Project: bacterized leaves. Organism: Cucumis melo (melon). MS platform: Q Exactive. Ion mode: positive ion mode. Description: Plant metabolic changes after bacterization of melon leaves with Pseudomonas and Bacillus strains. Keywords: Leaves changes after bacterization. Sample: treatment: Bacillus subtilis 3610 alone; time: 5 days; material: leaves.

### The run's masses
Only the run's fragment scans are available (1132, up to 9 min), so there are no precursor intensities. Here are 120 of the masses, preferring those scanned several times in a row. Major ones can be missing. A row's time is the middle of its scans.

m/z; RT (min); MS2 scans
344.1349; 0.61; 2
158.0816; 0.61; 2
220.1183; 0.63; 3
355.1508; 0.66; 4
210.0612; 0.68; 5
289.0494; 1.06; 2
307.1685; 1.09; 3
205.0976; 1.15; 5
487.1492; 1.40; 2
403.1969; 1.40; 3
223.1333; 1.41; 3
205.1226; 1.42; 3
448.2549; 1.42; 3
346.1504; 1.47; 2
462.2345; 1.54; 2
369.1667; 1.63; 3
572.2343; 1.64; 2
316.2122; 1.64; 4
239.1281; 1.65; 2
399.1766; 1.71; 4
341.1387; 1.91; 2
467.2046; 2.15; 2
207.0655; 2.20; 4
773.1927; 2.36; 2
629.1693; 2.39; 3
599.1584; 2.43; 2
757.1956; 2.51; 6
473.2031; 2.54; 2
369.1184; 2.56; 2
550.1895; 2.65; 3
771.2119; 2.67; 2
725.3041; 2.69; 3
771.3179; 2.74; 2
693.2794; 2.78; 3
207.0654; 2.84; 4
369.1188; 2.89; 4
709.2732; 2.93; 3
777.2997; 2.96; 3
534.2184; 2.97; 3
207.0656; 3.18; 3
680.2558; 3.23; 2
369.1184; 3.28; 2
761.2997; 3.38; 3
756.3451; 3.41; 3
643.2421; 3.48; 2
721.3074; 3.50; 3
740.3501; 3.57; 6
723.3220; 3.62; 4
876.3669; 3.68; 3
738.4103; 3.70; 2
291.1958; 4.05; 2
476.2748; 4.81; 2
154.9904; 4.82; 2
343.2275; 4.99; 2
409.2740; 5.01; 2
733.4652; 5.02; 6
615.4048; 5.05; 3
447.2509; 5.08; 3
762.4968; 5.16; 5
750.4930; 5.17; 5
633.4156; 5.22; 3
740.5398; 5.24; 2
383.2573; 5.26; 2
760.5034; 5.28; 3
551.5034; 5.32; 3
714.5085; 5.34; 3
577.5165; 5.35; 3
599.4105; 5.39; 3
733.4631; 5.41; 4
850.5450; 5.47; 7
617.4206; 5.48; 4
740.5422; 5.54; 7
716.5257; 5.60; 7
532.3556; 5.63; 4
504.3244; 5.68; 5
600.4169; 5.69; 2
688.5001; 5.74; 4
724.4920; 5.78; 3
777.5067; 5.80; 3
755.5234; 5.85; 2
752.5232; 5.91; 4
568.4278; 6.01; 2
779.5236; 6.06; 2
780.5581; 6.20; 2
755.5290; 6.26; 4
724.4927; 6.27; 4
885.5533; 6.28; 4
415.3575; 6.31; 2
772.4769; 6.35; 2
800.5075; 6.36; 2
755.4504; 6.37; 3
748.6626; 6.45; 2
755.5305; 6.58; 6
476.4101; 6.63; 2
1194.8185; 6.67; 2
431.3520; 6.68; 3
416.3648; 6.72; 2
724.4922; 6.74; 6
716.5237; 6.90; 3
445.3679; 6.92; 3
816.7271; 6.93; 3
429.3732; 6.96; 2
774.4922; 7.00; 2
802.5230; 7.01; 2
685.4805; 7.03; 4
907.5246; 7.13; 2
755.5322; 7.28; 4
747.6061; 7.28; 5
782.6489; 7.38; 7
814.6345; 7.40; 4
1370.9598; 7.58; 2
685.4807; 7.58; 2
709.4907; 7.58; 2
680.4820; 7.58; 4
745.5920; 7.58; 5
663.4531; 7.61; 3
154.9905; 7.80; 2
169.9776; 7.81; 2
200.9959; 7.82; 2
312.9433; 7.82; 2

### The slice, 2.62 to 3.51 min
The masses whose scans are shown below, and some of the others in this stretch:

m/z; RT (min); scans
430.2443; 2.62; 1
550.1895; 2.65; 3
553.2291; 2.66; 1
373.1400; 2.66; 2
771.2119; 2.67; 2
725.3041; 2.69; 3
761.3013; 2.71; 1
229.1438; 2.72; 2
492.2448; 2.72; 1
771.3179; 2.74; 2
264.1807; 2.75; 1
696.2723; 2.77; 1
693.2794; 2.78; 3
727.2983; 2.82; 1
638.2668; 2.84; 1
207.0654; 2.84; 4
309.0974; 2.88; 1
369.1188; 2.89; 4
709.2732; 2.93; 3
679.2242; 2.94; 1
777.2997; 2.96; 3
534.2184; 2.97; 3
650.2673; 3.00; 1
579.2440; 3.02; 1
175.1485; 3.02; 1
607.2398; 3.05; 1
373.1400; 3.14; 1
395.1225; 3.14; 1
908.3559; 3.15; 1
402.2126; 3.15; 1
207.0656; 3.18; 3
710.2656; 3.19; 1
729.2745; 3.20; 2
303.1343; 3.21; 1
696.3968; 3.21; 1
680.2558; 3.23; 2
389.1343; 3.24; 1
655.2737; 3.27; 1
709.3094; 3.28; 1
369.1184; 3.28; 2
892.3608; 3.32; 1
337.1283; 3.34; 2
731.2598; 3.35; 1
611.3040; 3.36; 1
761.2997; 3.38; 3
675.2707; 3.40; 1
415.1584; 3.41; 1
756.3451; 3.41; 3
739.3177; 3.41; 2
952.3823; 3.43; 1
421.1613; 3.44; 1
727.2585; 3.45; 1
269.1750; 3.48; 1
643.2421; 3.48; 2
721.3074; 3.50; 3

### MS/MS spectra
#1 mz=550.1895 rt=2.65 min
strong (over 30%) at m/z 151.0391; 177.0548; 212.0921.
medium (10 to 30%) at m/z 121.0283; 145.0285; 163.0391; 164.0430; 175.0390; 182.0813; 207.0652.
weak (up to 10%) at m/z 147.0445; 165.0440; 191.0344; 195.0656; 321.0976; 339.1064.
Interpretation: Ranked ion formulas (unconfirmed): C21H32N3O14+ 0.12.

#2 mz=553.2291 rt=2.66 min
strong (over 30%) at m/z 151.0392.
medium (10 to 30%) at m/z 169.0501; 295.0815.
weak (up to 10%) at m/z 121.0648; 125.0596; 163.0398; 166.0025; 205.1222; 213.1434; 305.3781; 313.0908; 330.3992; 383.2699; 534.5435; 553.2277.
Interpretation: C27H37O12+; most likely C27H36O12 as [M+H]+. No structure assigned. (p = 0.75).
Peak formulas, by exact mass: 151.0392: C8H7O3+; 163.0398: C9H7O3+; 169.0501: C8H9O4+; 295.0815: C14H15O7+; 553.2277: C27H37O12+ (precursor)

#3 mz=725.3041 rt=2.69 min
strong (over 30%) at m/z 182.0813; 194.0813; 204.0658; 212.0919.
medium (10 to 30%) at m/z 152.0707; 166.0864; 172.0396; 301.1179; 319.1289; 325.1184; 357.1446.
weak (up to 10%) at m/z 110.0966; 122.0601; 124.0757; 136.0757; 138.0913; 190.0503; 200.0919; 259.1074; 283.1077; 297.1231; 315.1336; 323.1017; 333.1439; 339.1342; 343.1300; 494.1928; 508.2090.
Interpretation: Fragments with one fitting formula: 152.0707 C8H10NO2+, 138.0913 C8H12NO+.

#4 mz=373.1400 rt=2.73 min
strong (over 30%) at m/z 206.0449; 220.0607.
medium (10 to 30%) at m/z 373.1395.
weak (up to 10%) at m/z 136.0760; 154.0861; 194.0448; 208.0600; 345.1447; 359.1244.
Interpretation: Tentative composition C19H21N2O6+. (p = 0.83).
Peak formulas, by exact mass: 154.0861: C8H12NO2+; 194.0448: C9H8NO4+ (loss of C10H13NO2); 206.0449: C10H8NO4+ (loss of C9H13NO2); 208.0600: C10H10NO4+ (loss of C9H11NO2); 220.0607: C11H10NO4+ (loss of C8H11NO2); 345.1447: C18H21N2O5+ (loss of CO); 359.1244: C18H19N2O6+ (loss of CH2); 373.1395: C19H21N2O6+ (precursor)

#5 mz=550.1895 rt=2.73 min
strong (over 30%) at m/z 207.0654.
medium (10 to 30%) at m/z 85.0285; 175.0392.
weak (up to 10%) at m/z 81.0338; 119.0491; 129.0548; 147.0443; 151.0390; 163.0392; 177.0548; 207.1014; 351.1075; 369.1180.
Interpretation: Ranked ion formulas (unconfirmed): C30H32NO7S+ 0.41. Fragments with one fitting formula: 85.0285 C4H5O2+, 81.0338 C5H5O+.

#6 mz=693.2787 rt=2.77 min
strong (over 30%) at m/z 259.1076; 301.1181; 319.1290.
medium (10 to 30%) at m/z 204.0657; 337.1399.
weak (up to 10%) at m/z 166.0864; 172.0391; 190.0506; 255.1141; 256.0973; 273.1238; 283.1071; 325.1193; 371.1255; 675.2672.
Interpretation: C35H41N4O11+; most likely C35H40N4O11 as [M+H]+. No structure assigned. (p = 0.71).
Peak formulas, by exact mass: 166.0864: C9H12NO2+; 172.0391: C10H6NO2+; 204.0657: C11H10NO3+; 259.1076: C14H15N2O3+; 273.1238: C15H17N2O3+; 283.1071: C16H15N2O3+; 301.1181: C16H17N2O4+; 319.1290: C16H19N2O5+; 325.1193: C18H17N2O4+; 337.1399: C16H21N2O6+; 675.2672: C35H39N4O10+ (loss of H2O)

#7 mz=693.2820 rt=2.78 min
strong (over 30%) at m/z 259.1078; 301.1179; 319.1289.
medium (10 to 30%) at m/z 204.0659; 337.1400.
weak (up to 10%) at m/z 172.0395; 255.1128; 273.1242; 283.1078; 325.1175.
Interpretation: Tentative composition C35H41N4O11+. (p = 0.71).
Peak formulas, by exact mass: 172.0395: C10H6NO2+; 204.0659: C11H10NO3+; 259.1078: C14H15N2O3+; 273.1242: C15H17N2O3+; 301.1179: C16H17N2O4+; 319.1289: C16H19N2O5+; 325.1175: C18H17N2O4+; 337.1400: C16H21N2O6+

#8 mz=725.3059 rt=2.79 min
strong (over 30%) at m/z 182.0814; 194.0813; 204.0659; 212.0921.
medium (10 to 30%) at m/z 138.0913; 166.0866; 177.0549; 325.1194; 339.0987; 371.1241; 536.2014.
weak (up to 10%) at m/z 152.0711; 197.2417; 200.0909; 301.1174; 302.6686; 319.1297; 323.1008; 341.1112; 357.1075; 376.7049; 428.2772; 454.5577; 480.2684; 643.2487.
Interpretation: Fragments with one fitting formula: 152.0711 C8H10NO2+, 138.0913 C8H12NO+.

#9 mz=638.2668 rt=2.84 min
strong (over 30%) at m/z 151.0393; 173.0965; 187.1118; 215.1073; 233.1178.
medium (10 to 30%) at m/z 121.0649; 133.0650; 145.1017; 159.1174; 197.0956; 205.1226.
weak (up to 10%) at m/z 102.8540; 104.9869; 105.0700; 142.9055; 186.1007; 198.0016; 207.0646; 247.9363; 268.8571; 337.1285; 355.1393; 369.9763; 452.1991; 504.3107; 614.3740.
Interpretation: Level 4: C27H40O16 | [M+NH4]+.
Peak formulas, by exact mass: 105.0700: C8H9+; 121.0649: C8H9O+; 133.0650: C9H9O+; 145.1017: C11H13+; 151.0393: C8H7O3+; 159.1174: C12H15+; 173.0965: C12H13O+; 187.1118: C13H15O+; 197.0956: C14H13O+; 205.1226: C13H17O2+; 207.0646: C11H11O4+; 215.1073: C14H15O2+; 233.1178: C14H17O3+; 337.1285: C17H21O7+; 355.1393: C17H23O8+; 452.1991: C15H34NO14+ (loss of C12H10O2)

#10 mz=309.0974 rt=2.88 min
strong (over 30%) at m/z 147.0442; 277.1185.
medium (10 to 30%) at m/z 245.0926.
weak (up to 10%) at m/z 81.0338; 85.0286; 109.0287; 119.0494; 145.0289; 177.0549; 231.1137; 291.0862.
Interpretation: The ion is C15H17O7+. (p = 0.99).
Peak formulas, by exact mass: 81.0338: C5H5O+; 119.0494: C8H7O+ (loss of C7H10O6); 147.0442: C9H7O2+ (loss of C6H10O5); 177.0549: C10H9O3+ (loss of C5H8O4); 291.0862: C15H15O6+ (loss of H2O)

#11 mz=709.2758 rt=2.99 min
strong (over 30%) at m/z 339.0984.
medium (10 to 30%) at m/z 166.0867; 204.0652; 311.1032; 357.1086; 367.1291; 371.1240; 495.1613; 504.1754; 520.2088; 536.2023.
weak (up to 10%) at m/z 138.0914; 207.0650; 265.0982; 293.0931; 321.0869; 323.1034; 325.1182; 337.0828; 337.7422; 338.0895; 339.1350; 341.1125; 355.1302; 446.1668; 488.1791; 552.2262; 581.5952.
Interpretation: Fragments with one fitting formula: 166.0867 C9H12NO2+, 138.0914 C8H12NO+.

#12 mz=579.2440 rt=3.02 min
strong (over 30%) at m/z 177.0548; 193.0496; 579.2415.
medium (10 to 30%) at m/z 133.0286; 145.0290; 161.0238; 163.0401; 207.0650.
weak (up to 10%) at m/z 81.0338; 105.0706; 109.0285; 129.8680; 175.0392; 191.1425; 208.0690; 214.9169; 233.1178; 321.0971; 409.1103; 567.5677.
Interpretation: The ion is C29H39O12+. (p = 0.96).
Peak formulas, by exact mass: 81.0338: C5H5O+; 133.0286: C8H5O2+; 145.0290: C9H5O2+; 161.0238: C9H5O3+; 163.0401: C9H7O3+; 177.0548: C10H9O3+; 191.1425: C13H19O+; 193.0496: C10H9O4+; 207.0650: C11H11O4+; 321.0971: C16H17O7+; 579.2415: C29H39O12+ (precursor)

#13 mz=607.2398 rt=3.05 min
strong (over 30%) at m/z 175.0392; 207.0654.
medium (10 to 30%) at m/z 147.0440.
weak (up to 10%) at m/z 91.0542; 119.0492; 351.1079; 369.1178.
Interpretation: The ion is C30H39O13+. (p = 0.98).
Peak formulas, by exact mass: 119.0492: C8H7O+; 147.0440: C9H7O2+; 175.0392: C10H7O3+; 207.0654: C11H11O4+; 351.1079: C17H19O8+

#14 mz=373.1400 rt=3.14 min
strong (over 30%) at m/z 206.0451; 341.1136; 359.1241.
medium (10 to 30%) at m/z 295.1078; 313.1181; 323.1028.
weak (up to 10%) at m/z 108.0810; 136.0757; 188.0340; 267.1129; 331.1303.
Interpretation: C19H21N2O6+; most likely C19H20N2O6 as [M+H]+. No structure assigned. (p = 0.86).
Peak formulas, by exact mass: 108.0810: C7H10N+; 136.0757: C8H10NO+; 188.0340: C10H6NO3+ (loss of C9H15NO3); 206.0451: C10H8NO4+ (loss of C9H13NO2); 267.1129: C16H15N2O2+ (loss of C3H6O4); 295.1078: C17H15N2O3+ (loss of C2H6O3); 313.1181: C17H17N2O4+ (loss of C2H4O2); 323.1028: C18H15N2O4+; 341.1136: C18H17N2O5+ (loss of CH4O); 359.1241: C18H19N2O6+ (loss of CH2)

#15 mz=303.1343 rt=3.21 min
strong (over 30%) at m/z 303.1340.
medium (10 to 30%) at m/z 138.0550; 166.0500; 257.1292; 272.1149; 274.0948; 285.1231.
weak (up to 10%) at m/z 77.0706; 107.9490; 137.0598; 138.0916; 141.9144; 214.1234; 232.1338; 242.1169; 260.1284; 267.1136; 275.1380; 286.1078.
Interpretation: C16H19N2O4+; most likely C16H18N2O4 as [M+H]+. No structure assigned. (p = 0.86).
Peak formulas, by exact mass: 77.0706: C2H9N2O+; 137.0598: C8H9O2+ (loss of C8H10N2O2); 138.0550: C7H8NO2+ (loss of C9H11NO2); 138.0916: C8H12NO+ (loss of C8H7NO3); 166.0500: C8H8NO3+ (loss of C8H11NO); 214.1234: C14H16NO+ (loss of C2H3NO3); 232.1338: C14H18NO2+ (loss of C2HNO2); 242.1169: C15H16NO2+ (loss of CH3NO2); 257.1292: C15H17N2O2+ (loss of CH2O2); 260.1284: C15H18NO3+ (loss of HNCO); 267.1136: C16H15N2O2+ (loss of 2 H2O); 272.1149: C15H16N2O3+•; 274.0948: C14H14N2O4+•; 285.1231: C16H17N2O3+ (loss of H2O); 286.1078: C16H16NO4+ (loss of NH3); 303.1340: C16H19N2O4+ (precursor)

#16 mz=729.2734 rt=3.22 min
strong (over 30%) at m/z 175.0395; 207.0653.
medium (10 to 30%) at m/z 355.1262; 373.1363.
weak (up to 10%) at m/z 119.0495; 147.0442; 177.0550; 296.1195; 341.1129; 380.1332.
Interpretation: Tentative composition C36H42N4NaO11+. Another ion of the same compound would help confirm this. (p = 0.75).
Peak formulas, by exact mass: 119.0495: C8H7O+; 147.0442: C9H7O2+; 175.0395: C10H7O3+; 177.0550: C10H9O3+; 341.1129: C18H17N2O5+

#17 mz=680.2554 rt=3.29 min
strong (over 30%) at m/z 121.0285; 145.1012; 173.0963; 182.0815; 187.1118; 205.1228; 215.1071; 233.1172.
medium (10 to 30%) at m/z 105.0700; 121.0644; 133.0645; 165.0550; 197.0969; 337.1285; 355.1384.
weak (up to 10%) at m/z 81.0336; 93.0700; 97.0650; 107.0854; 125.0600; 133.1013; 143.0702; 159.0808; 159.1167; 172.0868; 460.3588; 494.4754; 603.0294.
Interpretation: Ranked ion formulas (unconfirmed): C32H42NO15+ 0.74. If right, neutral C32H38O15, [M+NH4]+. If C32H42NO15+: assigned ions: 355.1384 C17H23O8+, 337.1285 C17H21O7+, 233.1172 C14H17O3+, 215.1071 C14H15O2+, 205.1228 C13H17O2+, 197.0969 C14H13O+, 187.1118 C13H15O+, 182.0815 C9H12NO3+, 173.0963 C12H13O+, 165.0550 C9H9O3+, 159.1167 C12H15+, 159.0808 C11H11O+, 145.1012 C11H13+, 143.0702 C7H11O3+, 133.1013 C10H13+, 133.0645 C9H9O+, 121.0644 C8H9O+, 121.0285 C7H5O2+, 107.0854 C8H11+, 105.0700 C8H9+, 93.0700 C7H9+, 81.0336 C5H5O+.

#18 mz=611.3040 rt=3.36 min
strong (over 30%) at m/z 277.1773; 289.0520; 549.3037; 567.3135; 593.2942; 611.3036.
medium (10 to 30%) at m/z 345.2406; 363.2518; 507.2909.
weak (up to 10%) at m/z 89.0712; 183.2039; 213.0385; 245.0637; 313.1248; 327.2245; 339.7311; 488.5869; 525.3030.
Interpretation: C29H48NaO12+; most likely C29H48O12 as [M+Na]+. No structure assigned. (p = 0.98). Likely class: Prenol lipids.
Peak formulas, by exact mass: 245.0637: C8H14NaO7+; 277.1773: C15H26NaO3+; 289.0520: C9H14NaO9+; 313.1248: C13H22NaO7+; 345.2406: C20H34NaO3+; 525.3030: C26H46NaO9+ (loss of C3H2O3); 549.3037: C28H46NaO9+ (loss of CH2O3); 567.3135: C28H48NaO10+ (loss of CO2); 593.2942: C29H46NaO11+ (loss of H2O); 611.3036: C29H48NaO12+ (precursor)

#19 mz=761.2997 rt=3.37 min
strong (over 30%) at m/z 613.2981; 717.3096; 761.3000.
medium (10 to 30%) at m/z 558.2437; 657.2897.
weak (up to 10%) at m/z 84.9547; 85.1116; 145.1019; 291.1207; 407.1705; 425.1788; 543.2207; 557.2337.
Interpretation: C36H50NaO16+; most likely C36H50O16 as [M+Na]+. No structure assigned. (p = 0.88).
Peak formulas, by exact mass: 291.1207: C14H20NaO5+; 407.1705: C21H27O8+; 425.1788: C19H30NaO9+; 558.2437: C28H39NaO10+•; 613.2981: C32H46NaO10+ (loss of C4H4O6); 717.3096: C35H50NaO14+ (loss of CO2); 761.3000: C36H50NaO16+ (precursor)

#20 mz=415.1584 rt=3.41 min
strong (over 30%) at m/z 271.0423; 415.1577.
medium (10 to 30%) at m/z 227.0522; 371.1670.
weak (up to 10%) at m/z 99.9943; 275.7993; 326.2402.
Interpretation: C17H28NaO10+; most likely C17H28O10 as [M+Na]+. No structure assigned. (p = 0.92).
Peak formulas, by exact mass: 227.0522: C8H12NaO6+ (loss of C9H16O4); 271.0423: C9H12NaO8+ (loss of C8H16O2); 371.1670: C16H28NaO8+ (loss of CO2); 415.1577: C17H28NaO10+ (precursor)
Chance of each structure for C17H28O10 [M+Na]+: CCCCCCCC(=O)OC1OC(COC(=O)CC(=O)O)C(O)C(O)C1O (in silico) (19%); none of these (81%)

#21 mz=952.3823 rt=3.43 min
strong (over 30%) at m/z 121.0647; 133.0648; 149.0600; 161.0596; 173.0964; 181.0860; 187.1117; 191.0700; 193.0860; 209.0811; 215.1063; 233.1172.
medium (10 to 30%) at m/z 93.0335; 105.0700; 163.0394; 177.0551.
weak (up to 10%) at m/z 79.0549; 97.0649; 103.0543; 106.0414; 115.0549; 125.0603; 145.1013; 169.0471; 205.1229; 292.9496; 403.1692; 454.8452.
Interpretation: Fragments with one fitting formula: 145.1013 C11H13+, 125.0603 C7H9O2+, 121.0647 C8H9O+, 115.0549 C9H7+, 105.0700 C8H9+, 103.0543 C8H7+, 97.0649 C6H9O+, 93.0335 C6H5O+, 79.0549 C6H7+.

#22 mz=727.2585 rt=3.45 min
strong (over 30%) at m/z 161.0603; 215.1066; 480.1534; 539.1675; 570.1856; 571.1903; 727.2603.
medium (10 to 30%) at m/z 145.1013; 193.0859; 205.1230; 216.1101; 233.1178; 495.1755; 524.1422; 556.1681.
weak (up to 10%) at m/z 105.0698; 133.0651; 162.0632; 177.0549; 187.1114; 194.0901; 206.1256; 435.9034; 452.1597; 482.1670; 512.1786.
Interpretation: Fragments with one fitting formula: 145.1013 C11H13+, 105.0698 C8H9+.

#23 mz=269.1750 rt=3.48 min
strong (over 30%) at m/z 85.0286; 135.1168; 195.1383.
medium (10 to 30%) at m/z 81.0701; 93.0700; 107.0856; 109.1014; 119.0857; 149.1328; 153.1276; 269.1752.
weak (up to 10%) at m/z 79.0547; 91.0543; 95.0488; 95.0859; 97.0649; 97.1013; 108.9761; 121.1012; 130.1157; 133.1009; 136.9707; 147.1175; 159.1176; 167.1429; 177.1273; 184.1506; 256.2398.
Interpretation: The ion is C15H25O4+. (p = 0.99).
Peak formulas, by exact mass: 79.0547: C6H7+ (loss of C9H18O4); 81.0701: C6H9+ (loss of C9H16O4); 85.0286: C4H5O2+ (loss of C11H20O2); 91.0543: C7H7+ (loss of C8H18O4); 93.0700: C7H9+ (loss of C8H16O4); 95.0488: C6H7O+ (loss of C9H18O3); 95.0859: C7H11+ (loss of C8H14O4); 107.0856: C8H11+ (loss of C7H14O4); 109.1014: C8H13+ (loss of C7H12O4); 119.0857: C9H11+ (loss of C6H14O4); 121.1012: C9H13+ (loss of C6H12O4); 133.1009: C10H13+ (loss of C5H12O4); 135.1168: C10H15+ (loss of C5H10O4); 147.1175: C11H15+ (loss of C4H10O4); 149.1328: C11H17+ (loss of C4H8O4); 153.1276: C10H17O+ (loss of C5H8O3); 159.1176: C12H15+; 167.1429: C11H19O+ (loss of C4H6O3); 177.1273: C12H17O+ (loss of C3H8O3); 195.1383: C12H19O2+ (loss of C3H6O2); 269.1752: C15H25O4+ (precursor)

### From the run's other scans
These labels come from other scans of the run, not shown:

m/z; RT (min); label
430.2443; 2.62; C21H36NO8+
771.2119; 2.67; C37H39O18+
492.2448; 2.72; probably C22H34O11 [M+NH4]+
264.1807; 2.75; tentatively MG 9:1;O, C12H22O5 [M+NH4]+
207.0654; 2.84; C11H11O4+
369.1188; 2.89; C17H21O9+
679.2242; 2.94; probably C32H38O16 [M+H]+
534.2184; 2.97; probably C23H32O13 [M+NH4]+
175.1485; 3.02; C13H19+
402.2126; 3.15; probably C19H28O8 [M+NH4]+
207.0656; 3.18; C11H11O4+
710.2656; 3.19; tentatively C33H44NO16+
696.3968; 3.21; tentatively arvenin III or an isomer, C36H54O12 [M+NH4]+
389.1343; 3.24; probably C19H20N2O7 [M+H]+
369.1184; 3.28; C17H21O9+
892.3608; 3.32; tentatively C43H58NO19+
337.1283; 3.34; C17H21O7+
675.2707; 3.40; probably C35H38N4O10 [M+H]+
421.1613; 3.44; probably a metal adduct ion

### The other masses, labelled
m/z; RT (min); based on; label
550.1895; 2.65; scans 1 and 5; no label
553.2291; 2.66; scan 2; probably C27H36O12 [M+H]+
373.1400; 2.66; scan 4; tentatively C19H21N2O6+
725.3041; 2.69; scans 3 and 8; no label
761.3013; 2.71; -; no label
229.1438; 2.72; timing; probably [M+H-H2O]+ of the molecule that gives 264.1807 (tentatively MG 9:1;O)
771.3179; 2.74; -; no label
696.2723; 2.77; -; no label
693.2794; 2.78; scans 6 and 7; probably C35H40N4O11 [M+H]+
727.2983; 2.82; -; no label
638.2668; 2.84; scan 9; probably C27H40O16 [M+NH4]+
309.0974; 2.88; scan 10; C15H17O7+
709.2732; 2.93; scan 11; no label
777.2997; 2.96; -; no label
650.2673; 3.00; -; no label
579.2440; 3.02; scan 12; C29H39O12+
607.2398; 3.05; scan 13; C30H39O13+
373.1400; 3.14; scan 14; probably C19H20N2O6 [M+H]+
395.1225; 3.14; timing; probably [M+Na]+ of the molecule that gives 373.1400 (C19H20N2O6)
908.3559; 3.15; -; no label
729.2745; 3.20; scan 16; tentatively C36H42N4NaO11+
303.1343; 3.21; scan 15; probably C16H18N2O4 [M+H]+
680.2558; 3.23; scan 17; no label
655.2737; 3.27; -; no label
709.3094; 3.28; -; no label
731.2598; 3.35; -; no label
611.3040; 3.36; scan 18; probably C29H48O12 [M+Na]+
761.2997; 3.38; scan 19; probably C36H50O16 [M+Na]+
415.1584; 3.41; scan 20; probably C17H28O10 [M+Na]+
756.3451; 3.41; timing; probably [M+NH4]+ of the molecule that gives 761.2997 (C36H50O16)
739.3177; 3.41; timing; probably [M+H]+ of the molecule that gives 761.2997 (C36H50O16)
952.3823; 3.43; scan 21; no label
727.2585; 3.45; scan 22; no label
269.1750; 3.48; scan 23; C15H25O4+
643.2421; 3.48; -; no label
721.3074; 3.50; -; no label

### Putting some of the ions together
- At 2.75 min, 2 masses probably come from one molecule, tentatively MG 9:1;O (C12H22O5): 264.1807 [M+NH4]+ and 229.1438 [M+H-H2O]+.
- At 3.14 min, 2 masses probably come from one molecule, C19H20N2O6: 373.1400 [M+H]+ and 395.1225 [M+Na]+.
- At 3.38 min, 3 masses probably come from one molecule, C36H50O16: 761.2997 [M+Na]+, 739.3177 [M+H]+ and 756.3451 [M+NH4]+.